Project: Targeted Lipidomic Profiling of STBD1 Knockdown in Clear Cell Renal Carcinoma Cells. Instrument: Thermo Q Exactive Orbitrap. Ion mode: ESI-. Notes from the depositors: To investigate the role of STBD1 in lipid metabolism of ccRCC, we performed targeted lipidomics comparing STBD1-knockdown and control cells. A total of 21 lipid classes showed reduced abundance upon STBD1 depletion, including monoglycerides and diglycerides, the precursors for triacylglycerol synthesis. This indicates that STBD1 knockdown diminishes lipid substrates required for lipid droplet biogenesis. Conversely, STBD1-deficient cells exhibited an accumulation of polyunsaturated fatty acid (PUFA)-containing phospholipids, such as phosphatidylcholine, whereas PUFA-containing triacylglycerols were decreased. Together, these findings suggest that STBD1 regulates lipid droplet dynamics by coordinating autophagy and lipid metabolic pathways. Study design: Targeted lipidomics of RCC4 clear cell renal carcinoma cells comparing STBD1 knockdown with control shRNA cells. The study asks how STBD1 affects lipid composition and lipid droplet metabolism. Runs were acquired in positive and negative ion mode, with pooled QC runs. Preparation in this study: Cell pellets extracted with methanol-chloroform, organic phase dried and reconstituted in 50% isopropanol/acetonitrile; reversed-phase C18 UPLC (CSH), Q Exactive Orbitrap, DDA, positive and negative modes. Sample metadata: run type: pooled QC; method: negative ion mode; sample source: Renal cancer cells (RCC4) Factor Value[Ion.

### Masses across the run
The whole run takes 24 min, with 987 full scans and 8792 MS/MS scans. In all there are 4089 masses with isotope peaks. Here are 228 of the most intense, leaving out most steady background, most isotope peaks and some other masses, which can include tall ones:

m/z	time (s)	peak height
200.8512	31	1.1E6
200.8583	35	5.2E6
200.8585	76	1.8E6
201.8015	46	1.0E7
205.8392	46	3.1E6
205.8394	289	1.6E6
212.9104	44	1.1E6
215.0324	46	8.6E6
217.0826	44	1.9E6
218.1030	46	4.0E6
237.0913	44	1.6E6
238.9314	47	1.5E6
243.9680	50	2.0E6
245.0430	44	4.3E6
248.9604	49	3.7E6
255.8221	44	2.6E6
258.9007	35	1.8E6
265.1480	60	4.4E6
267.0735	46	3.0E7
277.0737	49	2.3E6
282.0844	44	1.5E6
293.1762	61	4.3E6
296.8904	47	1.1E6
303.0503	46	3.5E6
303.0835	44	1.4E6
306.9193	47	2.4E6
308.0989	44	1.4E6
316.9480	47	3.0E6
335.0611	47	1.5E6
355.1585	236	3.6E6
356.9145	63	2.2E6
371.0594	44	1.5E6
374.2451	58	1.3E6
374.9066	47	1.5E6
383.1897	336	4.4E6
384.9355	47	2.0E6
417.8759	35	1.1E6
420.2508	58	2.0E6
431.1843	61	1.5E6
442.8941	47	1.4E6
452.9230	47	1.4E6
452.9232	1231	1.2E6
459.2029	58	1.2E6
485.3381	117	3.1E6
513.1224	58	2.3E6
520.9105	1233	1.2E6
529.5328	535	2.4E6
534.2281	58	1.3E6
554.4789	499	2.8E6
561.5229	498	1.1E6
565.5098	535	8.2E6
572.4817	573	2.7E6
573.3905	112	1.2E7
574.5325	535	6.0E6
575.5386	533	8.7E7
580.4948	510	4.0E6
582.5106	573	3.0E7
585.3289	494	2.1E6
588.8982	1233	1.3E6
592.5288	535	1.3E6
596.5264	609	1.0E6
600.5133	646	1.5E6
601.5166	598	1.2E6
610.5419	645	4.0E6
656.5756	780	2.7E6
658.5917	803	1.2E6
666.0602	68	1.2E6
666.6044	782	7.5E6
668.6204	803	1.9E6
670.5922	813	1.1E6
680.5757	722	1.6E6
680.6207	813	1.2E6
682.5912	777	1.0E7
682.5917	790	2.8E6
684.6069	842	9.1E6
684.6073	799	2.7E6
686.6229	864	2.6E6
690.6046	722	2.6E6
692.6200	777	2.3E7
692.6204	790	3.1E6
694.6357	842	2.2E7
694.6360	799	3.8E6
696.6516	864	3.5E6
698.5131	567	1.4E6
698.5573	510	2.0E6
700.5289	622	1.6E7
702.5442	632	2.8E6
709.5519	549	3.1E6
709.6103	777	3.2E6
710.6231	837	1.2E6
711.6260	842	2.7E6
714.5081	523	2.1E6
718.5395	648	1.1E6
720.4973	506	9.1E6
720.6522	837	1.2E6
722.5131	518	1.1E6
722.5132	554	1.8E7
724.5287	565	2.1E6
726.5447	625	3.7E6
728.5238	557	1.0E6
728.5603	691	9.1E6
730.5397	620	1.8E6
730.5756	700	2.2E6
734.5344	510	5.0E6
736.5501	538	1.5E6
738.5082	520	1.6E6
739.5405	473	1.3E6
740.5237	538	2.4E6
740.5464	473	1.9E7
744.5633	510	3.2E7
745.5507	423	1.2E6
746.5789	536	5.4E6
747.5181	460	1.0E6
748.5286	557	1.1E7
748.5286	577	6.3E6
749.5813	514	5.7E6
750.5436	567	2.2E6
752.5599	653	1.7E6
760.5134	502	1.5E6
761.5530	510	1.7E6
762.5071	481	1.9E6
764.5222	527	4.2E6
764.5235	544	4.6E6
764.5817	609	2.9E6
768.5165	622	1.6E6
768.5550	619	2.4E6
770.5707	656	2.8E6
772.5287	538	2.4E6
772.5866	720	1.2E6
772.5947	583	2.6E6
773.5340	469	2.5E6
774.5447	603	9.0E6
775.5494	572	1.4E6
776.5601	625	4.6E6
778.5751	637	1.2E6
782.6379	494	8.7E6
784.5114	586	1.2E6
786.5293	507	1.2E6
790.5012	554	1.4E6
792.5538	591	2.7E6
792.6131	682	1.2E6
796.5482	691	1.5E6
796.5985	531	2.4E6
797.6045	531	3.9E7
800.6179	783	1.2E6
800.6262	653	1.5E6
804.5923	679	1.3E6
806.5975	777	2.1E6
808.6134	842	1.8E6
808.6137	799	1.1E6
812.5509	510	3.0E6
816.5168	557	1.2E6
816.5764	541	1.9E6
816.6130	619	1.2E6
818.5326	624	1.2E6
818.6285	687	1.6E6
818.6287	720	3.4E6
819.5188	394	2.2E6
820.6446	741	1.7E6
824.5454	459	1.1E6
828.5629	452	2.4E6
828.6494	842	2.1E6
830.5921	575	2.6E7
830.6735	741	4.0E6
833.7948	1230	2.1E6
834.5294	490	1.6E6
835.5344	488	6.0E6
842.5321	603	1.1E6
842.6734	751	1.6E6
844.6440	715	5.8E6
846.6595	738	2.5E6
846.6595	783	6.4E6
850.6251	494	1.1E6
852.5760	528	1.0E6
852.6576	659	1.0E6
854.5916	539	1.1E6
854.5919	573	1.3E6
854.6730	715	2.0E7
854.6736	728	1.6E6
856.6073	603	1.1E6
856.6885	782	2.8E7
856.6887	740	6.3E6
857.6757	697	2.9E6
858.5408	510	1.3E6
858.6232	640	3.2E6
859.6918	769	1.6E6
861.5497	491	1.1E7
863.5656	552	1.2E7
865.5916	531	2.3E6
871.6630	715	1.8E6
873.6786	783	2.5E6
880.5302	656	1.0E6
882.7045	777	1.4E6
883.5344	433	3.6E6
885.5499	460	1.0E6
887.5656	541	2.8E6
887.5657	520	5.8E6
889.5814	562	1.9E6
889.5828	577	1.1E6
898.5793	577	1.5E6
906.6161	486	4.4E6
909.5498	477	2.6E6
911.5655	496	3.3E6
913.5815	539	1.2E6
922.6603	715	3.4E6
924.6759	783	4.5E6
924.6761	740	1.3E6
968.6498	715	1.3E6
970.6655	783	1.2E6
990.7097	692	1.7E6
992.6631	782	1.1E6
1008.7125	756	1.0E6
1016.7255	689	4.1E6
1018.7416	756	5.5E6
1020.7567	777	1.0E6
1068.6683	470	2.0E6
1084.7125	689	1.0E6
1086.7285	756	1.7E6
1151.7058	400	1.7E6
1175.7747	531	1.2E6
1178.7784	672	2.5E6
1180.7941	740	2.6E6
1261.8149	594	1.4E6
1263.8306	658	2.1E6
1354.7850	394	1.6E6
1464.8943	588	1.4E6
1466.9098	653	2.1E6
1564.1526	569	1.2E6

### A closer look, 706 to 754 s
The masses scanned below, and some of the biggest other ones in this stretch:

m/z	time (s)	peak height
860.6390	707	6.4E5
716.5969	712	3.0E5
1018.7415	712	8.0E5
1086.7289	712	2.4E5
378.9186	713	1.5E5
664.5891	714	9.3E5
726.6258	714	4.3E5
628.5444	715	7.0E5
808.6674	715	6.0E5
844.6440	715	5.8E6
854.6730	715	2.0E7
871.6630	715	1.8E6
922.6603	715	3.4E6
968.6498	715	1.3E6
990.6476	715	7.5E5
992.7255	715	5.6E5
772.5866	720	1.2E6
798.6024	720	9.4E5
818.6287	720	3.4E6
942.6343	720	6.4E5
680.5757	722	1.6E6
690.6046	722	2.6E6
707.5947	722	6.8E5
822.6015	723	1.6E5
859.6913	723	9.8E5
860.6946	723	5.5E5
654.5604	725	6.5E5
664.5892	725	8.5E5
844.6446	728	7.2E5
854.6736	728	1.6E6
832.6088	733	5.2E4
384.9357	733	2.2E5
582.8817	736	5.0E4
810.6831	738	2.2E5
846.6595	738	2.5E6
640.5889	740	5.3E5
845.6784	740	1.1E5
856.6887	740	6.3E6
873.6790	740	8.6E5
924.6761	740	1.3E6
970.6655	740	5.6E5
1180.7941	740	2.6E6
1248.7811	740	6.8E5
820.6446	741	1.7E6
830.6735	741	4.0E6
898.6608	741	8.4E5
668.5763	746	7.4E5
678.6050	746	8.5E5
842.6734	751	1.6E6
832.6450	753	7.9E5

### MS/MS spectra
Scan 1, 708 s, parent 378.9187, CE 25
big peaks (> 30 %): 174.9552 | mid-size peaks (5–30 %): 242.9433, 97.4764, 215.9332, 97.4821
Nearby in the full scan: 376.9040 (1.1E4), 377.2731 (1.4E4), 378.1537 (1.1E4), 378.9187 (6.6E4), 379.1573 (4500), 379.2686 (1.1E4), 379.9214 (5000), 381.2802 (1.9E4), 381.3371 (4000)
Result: Reads as inorganic or metal-containing ion. A better scan would help confirm this. Confidence 0.78.

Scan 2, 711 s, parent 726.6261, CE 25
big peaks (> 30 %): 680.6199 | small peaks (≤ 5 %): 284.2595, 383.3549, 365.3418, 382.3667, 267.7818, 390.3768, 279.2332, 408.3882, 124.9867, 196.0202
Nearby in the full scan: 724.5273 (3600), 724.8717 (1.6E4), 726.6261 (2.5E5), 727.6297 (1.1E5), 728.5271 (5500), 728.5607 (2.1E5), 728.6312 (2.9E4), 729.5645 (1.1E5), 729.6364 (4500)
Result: Composition C43H84NO7-; not identified further. Confidence 1.00.

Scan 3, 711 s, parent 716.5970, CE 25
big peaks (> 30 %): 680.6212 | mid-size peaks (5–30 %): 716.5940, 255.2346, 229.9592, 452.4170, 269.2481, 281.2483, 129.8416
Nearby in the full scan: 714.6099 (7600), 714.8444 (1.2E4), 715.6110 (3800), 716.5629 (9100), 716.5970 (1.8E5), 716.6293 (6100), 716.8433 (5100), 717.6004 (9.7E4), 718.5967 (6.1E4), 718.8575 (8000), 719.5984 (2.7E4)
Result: Mass differences fit HCl to 680.6212. Ranked ion formulas (unconfirmed): C42H83ClNO5- 0.16.

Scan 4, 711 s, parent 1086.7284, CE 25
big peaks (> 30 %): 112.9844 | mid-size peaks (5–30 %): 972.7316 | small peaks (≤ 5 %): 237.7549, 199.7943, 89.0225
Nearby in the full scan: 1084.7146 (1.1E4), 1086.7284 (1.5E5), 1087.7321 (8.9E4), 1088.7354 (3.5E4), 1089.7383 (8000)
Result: Composition C56H105NNaO17-; not identified further. Another ion of the same compound would help confirm this.

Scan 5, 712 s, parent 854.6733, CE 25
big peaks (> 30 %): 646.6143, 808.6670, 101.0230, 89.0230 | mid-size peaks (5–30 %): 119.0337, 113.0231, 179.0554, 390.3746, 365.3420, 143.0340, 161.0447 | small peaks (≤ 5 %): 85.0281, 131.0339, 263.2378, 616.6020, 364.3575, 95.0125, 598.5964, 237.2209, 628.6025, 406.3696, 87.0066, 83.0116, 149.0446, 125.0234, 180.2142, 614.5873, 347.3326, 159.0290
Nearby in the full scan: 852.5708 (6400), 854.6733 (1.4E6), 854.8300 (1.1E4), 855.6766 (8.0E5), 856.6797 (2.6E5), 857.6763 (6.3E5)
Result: Fragment formulas: 808.6670 C48H90NO8-, 646.6143 C42H80NO3-. Composition C49H92NO10-; not identified further. Confidence 0.99.

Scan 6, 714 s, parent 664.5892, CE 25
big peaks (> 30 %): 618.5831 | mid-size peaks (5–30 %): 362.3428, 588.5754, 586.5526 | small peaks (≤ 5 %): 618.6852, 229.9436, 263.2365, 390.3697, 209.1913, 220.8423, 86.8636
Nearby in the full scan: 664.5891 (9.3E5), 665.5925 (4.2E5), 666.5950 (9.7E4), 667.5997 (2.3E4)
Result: Composition C41H78NO5-; not identified further. Confidence 1.00.

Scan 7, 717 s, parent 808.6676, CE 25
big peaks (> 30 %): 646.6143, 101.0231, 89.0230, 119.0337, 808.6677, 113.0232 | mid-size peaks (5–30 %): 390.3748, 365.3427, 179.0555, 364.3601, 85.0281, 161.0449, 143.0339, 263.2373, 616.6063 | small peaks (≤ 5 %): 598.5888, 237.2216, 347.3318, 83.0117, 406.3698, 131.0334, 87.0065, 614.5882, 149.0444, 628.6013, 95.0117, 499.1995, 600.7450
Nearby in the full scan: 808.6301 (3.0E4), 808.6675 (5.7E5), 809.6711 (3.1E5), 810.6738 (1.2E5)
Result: Comes out with scan 5, and together they fit one molecule, C48H91NO8, as [M+HCOO]- there and [M-H]- here. Mass differences fit C6H10O5 to 646.6143. [M-H]- of HexCer 42:2;O2, C48H91NO8.

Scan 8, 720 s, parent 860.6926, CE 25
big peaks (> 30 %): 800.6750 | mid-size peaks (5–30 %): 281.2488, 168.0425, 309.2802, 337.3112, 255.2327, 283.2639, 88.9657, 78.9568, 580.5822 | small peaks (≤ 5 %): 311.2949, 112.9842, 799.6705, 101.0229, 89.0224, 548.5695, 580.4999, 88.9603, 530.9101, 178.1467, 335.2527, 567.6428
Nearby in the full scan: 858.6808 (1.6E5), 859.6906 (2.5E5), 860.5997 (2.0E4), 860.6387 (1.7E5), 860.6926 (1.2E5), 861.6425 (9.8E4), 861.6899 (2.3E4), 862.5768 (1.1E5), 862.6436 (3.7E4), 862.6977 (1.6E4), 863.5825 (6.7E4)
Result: Probably SM 42:1;O2, C47H95N2O6P, as [M+HCOO]-. What was isolated is the M+1 isotope of that ion. Confidence 0.83. The spectrum may be mixed.

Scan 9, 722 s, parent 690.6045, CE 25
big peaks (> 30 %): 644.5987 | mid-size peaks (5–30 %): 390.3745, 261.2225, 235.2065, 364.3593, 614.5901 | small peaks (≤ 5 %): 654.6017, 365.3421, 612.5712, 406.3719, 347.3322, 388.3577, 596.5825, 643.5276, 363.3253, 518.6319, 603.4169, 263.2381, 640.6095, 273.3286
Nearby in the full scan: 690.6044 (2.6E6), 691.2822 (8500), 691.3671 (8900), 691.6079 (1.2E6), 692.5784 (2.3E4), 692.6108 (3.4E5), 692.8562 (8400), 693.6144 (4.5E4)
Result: Assigned product ions: 644.5987 C42H78NO3-, 390.3745 C26H48NO-, 261.2225 C18H29O-. Composition C43H80NO5-; not identified further. Confidence 1.00.

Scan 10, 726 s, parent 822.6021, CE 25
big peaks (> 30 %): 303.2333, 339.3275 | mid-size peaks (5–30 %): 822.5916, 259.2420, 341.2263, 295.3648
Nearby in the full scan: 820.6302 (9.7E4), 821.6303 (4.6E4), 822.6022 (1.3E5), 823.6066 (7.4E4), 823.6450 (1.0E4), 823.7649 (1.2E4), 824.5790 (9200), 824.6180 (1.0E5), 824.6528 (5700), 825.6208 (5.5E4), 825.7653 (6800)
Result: Likely formula C47H86NO8P ([M-H]-, ion C47H85NO8P-). Confidence 0.98.

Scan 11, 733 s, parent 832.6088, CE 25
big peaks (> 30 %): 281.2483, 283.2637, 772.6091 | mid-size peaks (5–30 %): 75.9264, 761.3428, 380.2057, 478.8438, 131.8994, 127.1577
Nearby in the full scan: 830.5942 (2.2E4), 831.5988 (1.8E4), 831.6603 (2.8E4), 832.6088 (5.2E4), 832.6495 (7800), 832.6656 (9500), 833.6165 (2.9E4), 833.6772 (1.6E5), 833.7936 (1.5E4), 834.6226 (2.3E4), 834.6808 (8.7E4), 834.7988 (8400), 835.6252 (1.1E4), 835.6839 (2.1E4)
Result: Assigned ions: 283.2637 C18H35O2-, 281.2483 C18H33O2-. Likely formula C44H86NO8P ([M+HCOO]-, ion C45H87NO10P-). Confidence 0.92. Likely class: Glycerophospholipids.

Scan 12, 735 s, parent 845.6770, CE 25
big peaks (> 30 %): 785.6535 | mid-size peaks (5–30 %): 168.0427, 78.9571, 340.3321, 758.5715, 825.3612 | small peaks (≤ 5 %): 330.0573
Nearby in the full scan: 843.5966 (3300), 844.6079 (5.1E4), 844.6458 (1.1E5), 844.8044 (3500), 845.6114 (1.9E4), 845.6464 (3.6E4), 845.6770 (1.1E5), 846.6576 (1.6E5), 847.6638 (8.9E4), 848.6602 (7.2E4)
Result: Fragment formulas: 785.6535 C45H90N2O6P-, 758.5715 C42H81NO8P-, 168.0427 C4H11NO4P-. SM 41:1;O2, C46H93N2O6P, [M+HCOO]-; sphingomyelin by its class-specific fragments.

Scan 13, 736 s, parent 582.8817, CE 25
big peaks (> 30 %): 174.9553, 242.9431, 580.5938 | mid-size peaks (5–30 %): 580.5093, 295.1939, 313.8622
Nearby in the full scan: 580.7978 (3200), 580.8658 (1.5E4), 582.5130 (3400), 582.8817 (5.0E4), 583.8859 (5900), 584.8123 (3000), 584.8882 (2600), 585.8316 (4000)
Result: Reads as inorganic or metal-containing ion. Confidence 0.80.

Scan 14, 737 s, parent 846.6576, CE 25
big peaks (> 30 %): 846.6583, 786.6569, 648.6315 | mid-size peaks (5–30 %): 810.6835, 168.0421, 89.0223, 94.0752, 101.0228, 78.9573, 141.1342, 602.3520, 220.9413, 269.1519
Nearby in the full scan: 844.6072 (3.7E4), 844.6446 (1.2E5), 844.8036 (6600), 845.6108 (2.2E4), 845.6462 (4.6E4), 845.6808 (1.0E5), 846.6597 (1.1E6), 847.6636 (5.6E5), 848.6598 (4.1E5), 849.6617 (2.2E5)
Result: Ion formula probably C48H93ClNO8-.

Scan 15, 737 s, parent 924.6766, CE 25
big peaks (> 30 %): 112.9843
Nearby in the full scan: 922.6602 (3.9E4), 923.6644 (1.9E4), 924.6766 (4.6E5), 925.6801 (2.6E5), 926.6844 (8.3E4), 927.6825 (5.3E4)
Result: Comes out with scan 14, and the two masses fit one molecule, C48H93NO8, as [M+Cl]- there and [M+CF3COO]- here. The ion is then C50H93F3NO10-.

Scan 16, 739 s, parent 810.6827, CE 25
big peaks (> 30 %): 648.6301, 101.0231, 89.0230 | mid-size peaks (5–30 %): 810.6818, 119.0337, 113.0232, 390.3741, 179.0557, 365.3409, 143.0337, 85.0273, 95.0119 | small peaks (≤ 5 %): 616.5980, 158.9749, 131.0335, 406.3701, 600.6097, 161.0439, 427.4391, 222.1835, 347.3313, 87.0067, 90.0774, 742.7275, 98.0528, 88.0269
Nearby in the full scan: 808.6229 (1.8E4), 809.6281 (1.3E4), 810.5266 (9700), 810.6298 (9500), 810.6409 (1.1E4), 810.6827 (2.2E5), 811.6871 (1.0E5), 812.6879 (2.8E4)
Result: Appears at about the same time as scan 14, and together they fit one molecule, C48H93NO8, as [M+Cl]- there and [M-H]- here. Mass differences fit C6H10O5 to 648.6301. Peaks explained: 648.6301 C42H82NO3-, 390.3741 C26H48NO-. [M-H]- of HexCer 42:1;O2, C48H93NO8.

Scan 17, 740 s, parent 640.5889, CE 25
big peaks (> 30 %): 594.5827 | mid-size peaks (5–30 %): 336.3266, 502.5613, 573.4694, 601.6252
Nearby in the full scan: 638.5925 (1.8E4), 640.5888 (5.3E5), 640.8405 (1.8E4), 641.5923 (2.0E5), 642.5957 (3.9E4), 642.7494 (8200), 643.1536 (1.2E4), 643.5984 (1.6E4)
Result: Peaks explained: 594.5827 C38H76NO3-, 336.3266 C22H42NO-. Composition C39H78NO5-; not identified further. Confidence 0.99.

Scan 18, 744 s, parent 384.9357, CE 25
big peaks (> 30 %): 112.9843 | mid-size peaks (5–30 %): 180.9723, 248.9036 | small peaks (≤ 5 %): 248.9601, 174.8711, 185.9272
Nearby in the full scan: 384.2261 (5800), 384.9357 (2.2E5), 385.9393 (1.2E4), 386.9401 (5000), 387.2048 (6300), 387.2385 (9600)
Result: Reads as salt cluster ion (C6O6F9Na2-). Confidence 0.96.

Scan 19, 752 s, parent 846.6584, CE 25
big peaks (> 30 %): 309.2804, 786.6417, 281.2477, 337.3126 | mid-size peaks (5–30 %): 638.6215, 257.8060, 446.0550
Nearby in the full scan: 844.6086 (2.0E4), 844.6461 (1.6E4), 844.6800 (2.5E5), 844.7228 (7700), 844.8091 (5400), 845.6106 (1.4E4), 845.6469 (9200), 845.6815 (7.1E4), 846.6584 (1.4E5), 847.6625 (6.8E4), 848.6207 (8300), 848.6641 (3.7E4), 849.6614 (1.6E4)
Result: This mass peaks at the same time as that of scan 16, and the two masses fit one molecule, C48H93NO8, as [M-H]- there and [M+Cl]- here. Without that clue: Tentatively the lipid PC O-38:1 (C46H92NO7P, [M+HCOO]-). Confidence 0.56.

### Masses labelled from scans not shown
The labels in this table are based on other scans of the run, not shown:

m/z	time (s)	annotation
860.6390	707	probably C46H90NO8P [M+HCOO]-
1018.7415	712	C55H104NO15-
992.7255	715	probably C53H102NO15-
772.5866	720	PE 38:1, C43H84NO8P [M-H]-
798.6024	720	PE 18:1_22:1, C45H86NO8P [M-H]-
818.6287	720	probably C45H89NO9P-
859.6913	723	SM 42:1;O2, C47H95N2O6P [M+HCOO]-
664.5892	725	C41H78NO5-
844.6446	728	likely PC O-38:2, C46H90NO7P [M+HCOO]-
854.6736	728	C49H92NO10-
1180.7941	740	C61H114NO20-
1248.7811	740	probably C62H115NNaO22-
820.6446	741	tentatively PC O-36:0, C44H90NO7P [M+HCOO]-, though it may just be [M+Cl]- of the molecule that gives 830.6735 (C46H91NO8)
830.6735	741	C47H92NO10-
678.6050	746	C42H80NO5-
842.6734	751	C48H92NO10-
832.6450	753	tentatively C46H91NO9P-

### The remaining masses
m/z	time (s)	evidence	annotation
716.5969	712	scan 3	unknown
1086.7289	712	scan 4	probably C56H105NNaO17-
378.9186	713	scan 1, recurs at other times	probably an inorganic or metal-containing ion (perhaps background, or a peak's tail)
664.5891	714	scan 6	C41H78NO5-
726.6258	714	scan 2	C43H84NO7-
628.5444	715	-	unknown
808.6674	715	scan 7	likely HexCer 42:2;O2, C48H91NO8 [M-H]-
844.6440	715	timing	probably [M+Cl]- of the molecule that gives 808.6674 (likely HexCer 42:2;O2)
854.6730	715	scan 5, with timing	probably [M+HCOO]- of the molecule that gives 808.6674 (likely HexCer 42:2;O2)
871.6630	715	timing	probably [M+NO3]- of the molecule that gives 808.6674 (likely HexCer 42:2;O2)
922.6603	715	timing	probably [M+CF3COO]- of the molecule that gives 808.6674 (likely HexCer 42:2;O2)
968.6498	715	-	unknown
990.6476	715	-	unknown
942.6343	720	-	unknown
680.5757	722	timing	probably [M+Cl]- of the molecule that gives 690.6046 (C42H79NO3)
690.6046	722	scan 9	C43H80NO5-, which with 680.5757 and 707.5947 fits [M+HCOO]- of C42H79NO3
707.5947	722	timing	probably [M+NO3]- of the molecule that gives 690.6046 (C42H79NO3)
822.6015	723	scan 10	probably C47H86NO8P [M-H]-
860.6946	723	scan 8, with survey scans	probably an isotope peak of 859.6913
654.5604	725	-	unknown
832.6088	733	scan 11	probably C44H86NO8P [M+HCOO]-
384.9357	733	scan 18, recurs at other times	probably a salt cluster ion (perhaps background, or a peak's tail)
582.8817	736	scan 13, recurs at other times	probably an inorganic or metal-containing ion (perhaps background, or a peak's tail)
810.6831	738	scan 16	likely HexCer 42:1;O2, C48H93NO8 [M-H]-
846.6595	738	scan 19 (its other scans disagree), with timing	tentatively PC O-38:1, C46H92NO7P [M+HCOO]-, though it may just be [M+Cl]- of the molecule that gives 810.6831 (likely HexCer 42:1;O2)
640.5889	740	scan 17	C39H78NO5-
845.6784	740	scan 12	SM 41:1;O2, C46H93N2O6P [M+HCOO]-
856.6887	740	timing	probably [M+HCOO]- of the molecule that gives 810.6831 (likely HexCer 42:1;O2)
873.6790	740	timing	probably [M+NO3]- of the molecule that gives 810.6831 (likely HexCer 42:1;O2)
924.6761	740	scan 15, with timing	probably [M+CF3COO]- of the molecule that gives 810.6831 (likely HexCer 42:1;O2)
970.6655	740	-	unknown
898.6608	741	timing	probably [M+HCOO+HCOONa]- of the molecule that gives 830.6735 (C46H91NO8)
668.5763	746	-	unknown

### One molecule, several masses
- At 715 s, 5 masses probably come from one molecule, likely HexCer 42:2;O2 (C48H91NO8): 808.6674 [M-H]-, 854.6730 [M+HCOO]-, 844.6440 [M+Cl]-, 871.6630 [M+NO3]- and 922.6603 [M+CF3COO]-.
- At 722 s, 3 masses probably come from one molecule, C42H79NO3: 690.6046 [M+HCOO]-, 680.5757 [M+Cl]- and 707.5947 [M+NO3]-.
- At 738 s, 4 masses probably come from one molecule, likely HexCer 42:1;O2 (C48H93NO8): 810.6831 [M-H]-, 856.6887 [M+HCOO]-, 873.6790 [M+NO3]- and 924.6761 [M+CF3COO]-.
- At 741 s, 2 masses probably come from one molecule, C46H91NO8: 830.6735 [M+HCOO]- and 898.6608 [M+HCOO+HCOONa]-.